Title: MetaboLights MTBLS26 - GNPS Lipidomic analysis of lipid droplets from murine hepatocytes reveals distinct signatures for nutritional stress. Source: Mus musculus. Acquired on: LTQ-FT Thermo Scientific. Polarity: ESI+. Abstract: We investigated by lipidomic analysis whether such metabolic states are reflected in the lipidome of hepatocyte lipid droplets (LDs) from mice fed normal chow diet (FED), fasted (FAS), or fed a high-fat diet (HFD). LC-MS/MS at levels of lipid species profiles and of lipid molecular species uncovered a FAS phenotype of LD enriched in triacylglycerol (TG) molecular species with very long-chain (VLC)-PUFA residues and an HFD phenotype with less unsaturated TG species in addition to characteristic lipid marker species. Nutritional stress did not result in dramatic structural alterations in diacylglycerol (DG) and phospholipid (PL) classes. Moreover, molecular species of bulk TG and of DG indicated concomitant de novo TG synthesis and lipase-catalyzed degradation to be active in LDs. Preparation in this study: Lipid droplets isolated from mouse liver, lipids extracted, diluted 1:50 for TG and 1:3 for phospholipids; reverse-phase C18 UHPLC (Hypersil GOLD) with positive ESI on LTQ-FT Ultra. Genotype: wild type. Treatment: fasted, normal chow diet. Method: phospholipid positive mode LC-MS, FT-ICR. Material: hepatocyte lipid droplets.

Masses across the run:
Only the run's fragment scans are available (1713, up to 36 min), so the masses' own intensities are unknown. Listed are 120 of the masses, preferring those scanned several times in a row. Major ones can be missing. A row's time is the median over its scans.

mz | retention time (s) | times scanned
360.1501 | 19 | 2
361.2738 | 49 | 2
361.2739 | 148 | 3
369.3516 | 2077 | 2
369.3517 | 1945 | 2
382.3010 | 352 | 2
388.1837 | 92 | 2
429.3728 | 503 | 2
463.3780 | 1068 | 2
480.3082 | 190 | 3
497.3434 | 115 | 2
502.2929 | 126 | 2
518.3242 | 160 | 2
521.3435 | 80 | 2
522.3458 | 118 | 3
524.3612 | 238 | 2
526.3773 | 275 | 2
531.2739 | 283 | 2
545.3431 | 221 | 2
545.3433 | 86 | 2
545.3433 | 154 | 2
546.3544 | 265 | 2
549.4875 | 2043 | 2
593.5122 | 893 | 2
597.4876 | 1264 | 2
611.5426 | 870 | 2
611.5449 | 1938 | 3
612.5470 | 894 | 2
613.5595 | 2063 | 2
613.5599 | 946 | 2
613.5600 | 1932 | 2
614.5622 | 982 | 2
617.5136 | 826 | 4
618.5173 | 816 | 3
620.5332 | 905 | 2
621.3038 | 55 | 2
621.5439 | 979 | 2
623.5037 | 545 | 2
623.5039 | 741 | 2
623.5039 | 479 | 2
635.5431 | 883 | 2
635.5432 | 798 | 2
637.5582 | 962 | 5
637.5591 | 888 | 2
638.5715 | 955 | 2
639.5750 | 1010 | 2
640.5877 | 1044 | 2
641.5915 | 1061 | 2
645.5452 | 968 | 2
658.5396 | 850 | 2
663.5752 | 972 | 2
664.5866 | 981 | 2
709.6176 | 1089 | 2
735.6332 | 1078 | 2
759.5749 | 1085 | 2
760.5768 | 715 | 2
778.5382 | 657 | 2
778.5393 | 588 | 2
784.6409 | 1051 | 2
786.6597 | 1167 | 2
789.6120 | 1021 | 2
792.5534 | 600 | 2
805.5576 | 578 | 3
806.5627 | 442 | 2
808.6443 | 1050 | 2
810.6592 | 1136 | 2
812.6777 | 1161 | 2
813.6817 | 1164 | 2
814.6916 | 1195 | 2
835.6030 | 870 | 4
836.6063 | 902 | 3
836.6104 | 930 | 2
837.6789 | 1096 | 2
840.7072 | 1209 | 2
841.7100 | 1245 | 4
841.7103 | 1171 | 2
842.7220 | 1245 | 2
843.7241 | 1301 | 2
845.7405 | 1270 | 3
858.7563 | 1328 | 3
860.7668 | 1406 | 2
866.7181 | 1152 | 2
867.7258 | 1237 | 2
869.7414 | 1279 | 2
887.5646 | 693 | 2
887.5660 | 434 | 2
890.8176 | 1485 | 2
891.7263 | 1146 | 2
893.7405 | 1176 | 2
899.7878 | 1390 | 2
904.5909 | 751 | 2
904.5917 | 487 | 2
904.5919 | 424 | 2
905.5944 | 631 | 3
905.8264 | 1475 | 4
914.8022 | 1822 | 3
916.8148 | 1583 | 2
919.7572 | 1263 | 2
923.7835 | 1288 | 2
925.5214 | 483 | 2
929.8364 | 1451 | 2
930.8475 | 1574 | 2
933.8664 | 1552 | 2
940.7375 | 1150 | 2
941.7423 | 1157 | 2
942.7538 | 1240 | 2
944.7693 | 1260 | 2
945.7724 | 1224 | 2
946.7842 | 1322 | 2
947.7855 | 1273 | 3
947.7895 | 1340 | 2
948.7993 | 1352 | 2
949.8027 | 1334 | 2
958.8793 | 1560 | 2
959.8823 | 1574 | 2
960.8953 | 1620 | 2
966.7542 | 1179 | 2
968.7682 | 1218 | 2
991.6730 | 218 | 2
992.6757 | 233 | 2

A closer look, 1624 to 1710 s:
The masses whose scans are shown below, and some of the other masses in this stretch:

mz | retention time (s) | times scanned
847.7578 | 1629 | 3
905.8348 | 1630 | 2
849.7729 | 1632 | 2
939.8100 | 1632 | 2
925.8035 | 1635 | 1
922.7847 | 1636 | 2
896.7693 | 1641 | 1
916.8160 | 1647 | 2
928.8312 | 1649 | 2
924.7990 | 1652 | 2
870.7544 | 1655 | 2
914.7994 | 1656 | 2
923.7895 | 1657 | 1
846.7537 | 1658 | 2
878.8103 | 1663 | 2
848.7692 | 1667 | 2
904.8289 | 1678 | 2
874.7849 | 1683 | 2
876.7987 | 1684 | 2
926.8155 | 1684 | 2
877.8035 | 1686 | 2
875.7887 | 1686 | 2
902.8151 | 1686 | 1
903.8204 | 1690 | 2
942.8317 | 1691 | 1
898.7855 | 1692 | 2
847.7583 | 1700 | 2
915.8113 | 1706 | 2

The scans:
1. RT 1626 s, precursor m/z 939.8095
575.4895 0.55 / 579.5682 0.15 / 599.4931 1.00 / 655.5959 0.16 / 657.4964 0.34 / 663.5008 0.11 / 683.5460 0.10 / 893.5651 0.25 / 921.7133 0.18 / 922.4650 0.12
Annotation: Tentative composition C59H107N2O6+. This ion alone may not settle the call.
Assigned peaks: m/z 579.5682 C38H75O3+

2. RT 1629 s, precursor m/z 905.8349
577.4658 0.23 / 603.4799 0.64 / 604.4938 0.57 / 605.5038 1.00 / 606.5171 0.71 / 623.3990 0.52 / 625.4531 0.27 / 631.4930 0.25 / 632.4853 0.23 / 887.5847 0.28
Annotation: Tentative composition C57H110NO6+. The selected precursor is its M+1 isotope peak.

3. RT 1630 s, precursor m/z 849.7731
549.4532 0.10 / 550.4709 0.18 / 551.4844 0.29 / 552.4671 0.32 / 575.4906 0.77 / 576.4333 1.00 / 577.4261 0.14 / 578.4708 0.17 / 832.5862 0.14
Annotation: Tentative composition C53H102NO6+. The selected precursor is its M+1 isotope peak.

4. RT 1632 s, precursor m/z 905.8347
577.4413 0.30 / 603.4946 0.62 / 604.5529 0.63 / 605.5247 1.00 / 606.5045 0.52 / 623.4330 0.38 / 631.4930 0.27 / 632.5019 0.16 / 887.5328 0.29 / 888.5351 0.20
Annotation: Tentative composition C57H110NO6+. The selected precursor is its M+1 isotope peak.

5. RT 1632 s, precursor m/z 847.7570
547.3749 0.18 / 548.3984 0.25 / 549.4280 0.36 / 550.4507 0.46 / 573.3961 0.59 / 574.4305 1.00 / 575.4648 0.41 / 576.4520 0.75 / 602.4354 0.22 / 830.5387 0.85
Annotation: Tentative composition C53H100NO6+. The selected precursor is its M+1 isotope peak.

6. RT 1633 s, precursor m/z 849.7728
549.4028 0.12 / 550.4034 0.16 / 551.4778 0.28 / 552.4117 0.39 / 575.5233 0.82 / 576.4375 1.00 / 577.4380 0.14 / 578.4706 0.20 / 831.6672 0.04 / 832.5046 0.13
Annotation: Tentative composition C53H102NO6+. The selected precursor is its M+1 isotope peak.

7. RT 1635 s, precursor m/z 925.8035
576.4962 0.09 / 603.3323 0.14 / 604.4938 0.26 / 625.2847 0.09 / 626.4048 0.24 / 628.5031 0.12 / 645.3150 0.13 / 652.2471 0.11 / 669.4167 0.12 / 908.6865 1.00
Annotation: Tentative composition C59H106NO6+. The selected precursor is its M+1 isotope peak.

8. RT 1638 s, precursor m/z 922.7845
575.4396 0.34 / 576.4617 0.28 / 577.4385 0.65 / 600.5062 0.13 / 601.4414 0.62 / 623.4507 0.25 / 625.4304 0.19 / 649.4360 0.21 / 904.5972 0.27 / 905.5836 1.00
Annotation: Tentative composition C59H104NO6+.
Assigned peaks: m/z 601.4414 C37H61O6+; m/z 576.4617 C35H62NO5+

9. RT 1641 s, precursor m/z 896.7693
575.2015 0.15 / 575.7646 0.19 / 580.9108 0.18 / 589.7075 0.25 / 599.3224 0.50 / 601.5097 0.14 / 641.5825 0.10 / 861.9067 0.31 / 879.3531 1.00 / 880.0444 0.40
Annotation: Tentative composition C57H102NO6+. Some main peaks are unassigned, so the spectrum may be mixed.

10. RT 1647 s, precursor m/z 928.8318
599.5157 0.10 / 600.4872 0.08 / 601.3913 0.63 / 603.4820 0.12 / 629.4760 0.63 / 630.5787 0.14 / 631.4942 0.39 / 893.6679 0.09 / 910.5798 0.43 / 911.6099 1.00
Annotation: Tentative composition C59H110NO6+. Some main peaks are unassigned, so the spectrum may be mixed.

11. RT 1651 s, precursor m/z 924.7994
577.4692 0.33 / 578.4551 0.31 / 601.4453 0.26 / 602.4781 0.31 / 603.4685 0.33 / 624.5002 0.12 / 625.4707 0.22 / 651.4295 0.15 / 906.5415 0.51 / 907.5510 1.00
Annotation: Tentative composition C59H106NO6+. Some main peaks are unassigned, so the spectrum may be mixed.

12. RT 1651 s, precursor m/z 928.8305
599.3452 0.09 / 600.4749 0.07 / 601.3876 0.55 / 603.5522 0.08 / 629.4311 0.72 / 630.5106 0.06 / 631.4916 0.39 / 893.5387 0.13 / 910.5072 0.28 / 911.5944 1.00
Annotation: Tentative composition C59H110NO6+. Some main peaks are unassigned, so the spectrum may be mixed.

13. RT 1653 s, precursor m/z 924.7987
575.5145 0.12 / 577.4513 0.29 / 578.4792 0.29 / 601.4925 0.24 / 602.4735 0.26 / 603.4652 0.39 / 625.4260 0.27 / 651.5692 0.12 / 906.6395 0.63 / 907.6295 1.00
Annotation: Tentative composition C59H106NO6+. Some main peaks are unassigned, so the spectrum may be mixed.

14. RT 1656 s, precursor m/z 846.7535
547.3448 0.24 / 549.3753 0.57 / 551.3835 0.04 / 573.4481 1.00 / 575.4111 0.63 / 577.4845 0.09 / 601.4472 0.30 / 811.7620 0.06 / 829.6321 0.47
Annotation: Tentative composition C53H100NO6+. A better scan would help confirm this. Some main peaks are unassigned, so the spectrum may be mixed.

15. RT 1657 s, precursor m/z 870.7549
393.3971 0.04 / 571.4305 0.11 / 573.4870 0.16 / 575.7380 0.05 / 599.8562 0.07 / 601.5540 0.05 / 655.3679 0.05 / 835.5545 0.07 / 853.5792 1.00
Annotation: Tentative composition C55H100NO6+. Some main peaks are unassigned, so the spectrum may be mixed.

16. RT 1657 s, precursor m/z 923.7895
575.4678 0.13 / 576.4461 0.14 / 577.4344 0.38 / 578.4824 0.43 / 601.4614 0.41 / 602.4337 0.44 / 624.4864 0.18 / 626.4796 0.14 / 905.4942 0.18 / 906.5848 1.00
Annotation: Tentative composition C59H104NO6+. The selected precursor is its M+1 isotope peak.

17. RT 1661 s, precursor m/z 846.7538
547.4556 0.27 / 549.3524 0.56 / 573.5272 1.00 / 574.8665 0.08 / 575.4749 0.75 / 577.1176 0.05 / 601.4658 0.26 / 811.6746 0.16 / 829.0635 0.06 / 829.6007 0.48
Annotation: Tentative composition C53H100NO6+. Some main peaks are unassigned, so the spectrum may be mixed.

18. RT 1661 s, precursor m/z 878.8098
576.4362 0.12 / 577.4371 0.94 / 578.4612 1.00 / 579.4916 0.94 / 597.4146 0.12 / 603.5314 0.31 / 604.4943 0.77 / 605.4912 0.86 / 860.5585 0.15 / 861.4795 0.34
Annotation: Tentative composition C55H108NO6+. A better scan would help confirm this. Some main peaks are unassigned, so the spectrum may be mixed.

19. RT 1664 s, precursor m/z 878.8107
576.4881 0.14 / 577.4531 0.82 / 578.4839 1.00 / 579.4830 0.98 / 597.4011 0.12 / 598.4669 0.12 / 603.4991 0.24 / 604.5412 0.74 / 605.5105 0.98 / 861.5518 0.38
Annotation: Tentative composition C55H108NO6+. A better scan would help confirm this. Some main peaks are unassigned, so the spectrum may be mixed.

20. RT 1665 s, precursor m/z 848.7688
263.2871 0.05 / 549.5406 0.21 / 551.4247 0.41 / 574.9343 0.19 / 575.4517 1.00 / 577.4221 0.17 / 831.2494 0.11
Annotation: Tentative composition C53H102NO6+. A better scan would help confirm this. Some main peaks are unassigned, so the spectrum may be mixed.

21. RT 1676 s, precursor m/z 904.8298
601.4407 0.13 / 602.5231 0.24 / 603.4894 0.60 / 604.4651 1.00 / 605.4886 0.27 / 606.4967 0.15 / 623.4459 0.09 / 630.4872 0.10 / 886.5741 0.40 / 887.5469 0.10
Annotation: Tentative composition C57H110NO6+. A better scan would help confirm this. Some main peaks are unassigned, so the spectrum may be mixed.

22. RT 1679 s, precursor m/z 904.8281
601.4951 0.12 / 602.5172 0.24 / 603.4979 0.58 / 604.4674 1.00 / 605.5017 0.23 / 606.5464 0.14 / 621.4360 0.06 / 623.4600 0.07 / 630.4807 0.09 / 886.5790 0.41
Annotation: Tentative composition C57H110NO6+. Some main peaks are unassigned, so the spectrum may be mixed.

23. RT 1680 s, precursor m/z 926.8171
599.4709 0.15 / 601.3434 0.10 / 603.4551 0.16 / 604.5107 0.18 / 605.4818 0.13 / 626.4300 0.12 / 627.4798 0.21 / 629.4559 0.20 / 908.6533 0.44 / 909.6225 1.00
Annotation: Tentative composition C59H108NO6+. Some main peaks are unassigned, so the spectrum may be mixed.

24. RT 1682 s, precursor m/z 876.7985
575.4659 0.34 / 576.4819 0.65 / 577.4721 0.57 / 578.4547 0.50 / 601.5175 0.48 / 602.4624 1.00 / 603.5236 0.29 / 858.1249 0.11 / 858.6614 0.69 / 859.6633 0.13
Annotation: Tentative composition C55H106NO6+. A better scan would help confirm this. Some main peaks are unassigned, so the spectrum may be mixed.

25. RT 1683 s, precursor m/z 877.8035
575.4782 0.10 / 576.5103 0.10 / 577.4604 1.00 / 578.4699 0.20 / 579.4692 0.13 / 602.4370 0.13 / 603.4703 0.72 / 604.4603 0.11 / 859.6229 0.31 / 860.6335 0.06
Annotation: Tentative composition C55H106NO6+. The selected precursor is its M+1 isotope peak.

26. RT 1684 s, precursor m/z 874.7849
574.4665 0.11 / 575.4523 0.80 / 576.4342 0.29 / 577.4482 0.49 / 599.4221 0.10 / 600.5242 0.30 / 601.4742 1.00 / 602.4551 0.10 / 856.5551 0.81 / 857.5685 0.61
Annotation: Tentative composition C55H104NO6+. A better scan would help confirm this. Some main peaks are unassigned, so the spectrum may be mixed.

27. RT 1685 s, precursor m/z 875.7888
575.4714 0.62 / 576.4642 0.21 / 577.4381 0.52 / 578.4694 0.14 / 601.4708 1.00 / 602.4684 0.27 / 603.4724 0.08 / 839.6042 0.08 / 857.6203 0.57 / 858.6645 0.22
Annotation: Tentative composition C55H104NO6+. The selected precursor is its M+1 isotope peak.

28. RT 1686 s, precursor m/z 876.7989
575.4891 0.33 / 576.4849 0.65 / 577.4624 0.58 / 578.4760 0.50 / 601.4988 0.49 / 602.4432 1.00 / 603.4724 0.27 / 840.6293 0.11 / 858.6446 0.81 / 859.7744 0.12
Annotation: Tentative composition C55H106NO6+. A better scan would help confirm this. Some main peaks are unassigned, so the spectrum may be mixed.

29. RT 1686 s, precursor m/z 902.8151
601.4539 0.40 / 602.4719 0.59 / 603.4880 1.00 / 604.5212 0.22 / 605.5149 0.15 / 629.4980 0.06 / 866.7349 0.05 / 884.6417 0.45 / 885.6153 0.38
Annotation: Tentative composition C57H108NO6+. Some main peaks are unassigned, so the spectrum may be mixed.

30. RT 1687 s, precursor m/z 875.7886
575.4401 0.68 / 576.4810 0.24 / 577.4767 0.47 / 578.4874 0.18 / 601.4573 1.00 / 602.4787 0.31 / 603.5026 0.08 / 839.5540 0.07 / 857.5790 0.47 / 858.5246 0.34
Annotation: Tentative composition C55H104NO6+. The selected precursor is its M+1 isotope peak.

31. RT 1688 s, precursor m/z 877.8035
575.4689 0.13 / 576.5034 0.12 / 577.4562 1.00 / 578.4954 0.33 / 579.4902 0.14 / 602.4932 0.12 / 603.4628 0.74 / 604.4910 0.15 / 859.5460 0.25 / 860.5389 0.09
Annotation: Tentative composition C55H106NO6+. The selected precursor is its M+1 isotope peak.

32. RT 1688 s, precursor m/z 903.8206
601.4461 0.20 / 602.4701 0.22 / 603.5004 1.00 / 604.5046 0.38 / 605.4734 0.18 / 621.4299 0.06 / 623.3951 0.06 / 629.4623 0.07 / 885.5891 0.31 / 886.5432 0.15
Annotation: Tentative composition C57H108NO6+.

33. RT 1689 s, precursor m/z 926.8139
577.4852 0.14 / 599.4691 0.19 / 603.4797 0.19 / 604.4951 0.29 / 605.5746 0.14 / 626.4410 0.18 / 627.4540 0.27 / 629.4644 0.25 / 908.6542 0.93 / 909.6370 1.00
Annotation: Tentative composition C59H108NO6+. Some main peaks are unassigned, so the spectrum may be mixed.

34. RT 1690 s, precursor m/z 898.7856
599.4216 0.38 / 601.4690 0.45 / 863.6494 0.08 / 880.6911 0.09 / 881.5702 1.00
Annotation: Tentative composition C57H104NO6+. Some main peaks are unassigned, so the spectrum may be mixed.

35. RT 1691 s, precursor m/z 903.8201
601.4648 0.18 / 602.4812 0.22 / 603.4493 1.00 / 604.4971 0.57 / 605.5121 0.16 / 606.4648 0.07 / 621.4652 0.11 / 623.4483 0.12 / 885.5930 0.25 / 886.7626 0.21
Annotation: Tentative composition C57H108NO6+. The selected precursor is its M+1 isotope peak.

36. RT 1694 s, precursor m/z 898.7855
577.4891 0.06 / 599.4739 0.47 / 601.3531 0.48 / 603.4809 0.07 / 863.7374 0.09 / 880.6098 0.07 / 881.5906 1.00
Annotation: Tentative composition C57H104NO6+. A better scan would help confirm this. Some main peaks are unassigned, so the spectrum may be mixed.

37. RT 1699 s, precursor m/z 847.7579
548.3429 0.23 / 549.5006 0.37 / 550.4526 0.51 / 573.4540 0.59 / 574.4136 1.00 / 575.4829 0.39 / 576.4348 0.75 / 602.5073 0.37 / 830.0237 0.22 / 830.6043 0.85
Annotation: Tentative composition C53H100NO6+. The selected precursor is its M+1 isotope peak.

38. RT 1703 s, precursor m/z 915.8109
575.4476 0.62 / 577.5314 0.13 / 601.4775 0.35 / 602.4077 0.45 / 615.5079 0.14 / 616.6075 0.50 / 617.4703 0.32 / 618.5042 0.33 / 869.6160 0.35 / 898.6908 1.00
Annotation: Tentative composition C57H107N2O6+. This ion alone may not settle the call. Some main peaks are unassigned, so the spectrum may be mixed.

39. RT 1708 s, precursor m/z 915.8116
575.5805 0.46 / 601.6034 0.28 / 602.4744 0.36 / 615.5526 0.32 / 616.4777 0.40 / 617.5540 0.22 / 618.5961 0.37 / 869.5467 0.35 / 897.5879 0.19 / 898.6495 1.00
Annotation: Tentative composition C57H107N2O6+. This ion alone may not settle the call.
Assigned peaks: m/z 617.5540 C40H73O4+; m/z 615.5526 C37H75O6+; m/z 602.4744 C37H64NO5+; m/z 601.6034 C40H77N2O+; m/z 575.5805 C39H75O2+

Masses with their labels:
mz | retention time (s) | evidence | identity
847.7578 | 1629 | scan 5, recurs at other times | perhaps an isotope peak of C53H100NO6+ (perhaps background, or a peak's tail)
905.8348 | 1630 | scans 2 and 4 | perhaps an isotope peak of C57H110NO6+
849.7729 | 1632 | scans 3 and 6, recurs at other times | perhaps an isotope peak of C53H102NO6+ (perhaps background, or a peak's tail)
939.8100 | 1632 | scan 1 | tentatively C59H107N2O6+
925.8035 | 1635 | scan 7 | perhaps an isotope peak of C59H106NO6+
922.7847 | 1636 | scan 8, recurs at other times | tentatively C59H104NO6+ (perhaps background, or a peak's tail)
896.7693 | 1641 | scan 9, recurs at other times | tentatively C57H102NO6+ (the spectrum may be mixed) (perhaps background, or a peak's tail)
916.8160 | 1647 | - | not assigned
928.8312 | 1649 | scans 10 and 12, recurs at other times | tentatively C59H110NO6+ (the spectrum may be mixed) (perhaps background, or a peak's tail)
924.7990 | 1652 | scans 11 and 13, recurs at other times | tentatively C59H106NO6+ (the spectrum may be mixed) (perhaps background, or a peak's tail)
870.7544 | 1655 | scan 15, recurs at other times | tentatively C55H100NO6+ (the spectrum may be mixed) (perhaps background, or a peak's tail)
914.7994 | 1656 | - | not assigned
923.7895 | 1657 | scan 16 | perhaps an isotope peak of C59H104NO6+
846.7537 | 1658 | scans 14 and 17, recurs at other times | tentatively C53H100NO6+ (the spectrum may be mixed) (perhaps background, or a peak's tail)
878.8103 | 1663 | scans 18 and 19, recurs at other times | tentatively C55H108NO6+ (the spectrum may be mixed) (perhaps background, or a peak's tail)
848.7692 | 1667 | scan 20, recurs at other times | tentatively C53H102NO6+ (the spectrum may be mixed) (perhaps background, or a peak's tail)
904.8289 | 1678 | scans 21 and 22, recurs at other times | tentatively C57H110NO6+ (the spectrum may be mixed) (perhaps background, or a peak's tail)
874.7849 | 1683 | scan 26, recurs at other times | tentatively C55H104NO6+ (the spectrum may be mixed) (perhaps background, or a peak's tail)
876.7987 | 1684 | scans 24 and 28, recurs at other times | tentatively C55H106NO6+ (the spectrum may be mixed) (perhaps background, or a peak's tail)
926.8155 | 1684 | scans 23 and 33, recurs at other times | tentatively C59H108NO6+ (the spectrum may be mixed) (perhaps background, or a peak's tail)
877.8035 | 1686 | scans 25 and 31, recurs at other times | perhaps an isotope peak of C55H106NO6+ (perhaps background, or a peak's tail)
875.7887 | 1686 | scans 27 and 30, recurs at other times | perhaps an isotope peak of C55H104NO6+ (perhaps background, or a peak's tail)
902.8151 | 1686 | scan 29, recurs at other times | tentatively C57H108NO6+ (the spectrum may be mixed) (perhaps background, or a peak's tail)
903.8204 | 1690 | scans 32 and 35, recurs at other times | perhaps an isotope peak of C57H108NO6+ (perhaps background, or a peak's tail)
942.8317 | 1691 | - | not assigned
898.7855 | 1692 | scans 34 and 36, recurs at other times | tentatively C57H104NO6+ (the spectrum may be mixed) (perhaps background, or a peak's tail)
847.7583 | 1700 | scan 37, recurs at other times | perhaps an isotope peak of C53H100NO6+ (perhaps background, or a peak's tail)
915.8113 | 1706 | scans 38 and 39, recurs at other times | tentatively C57H107N2O6+ (the spectrum may be mixed) (perhaps background, or a peak's tail)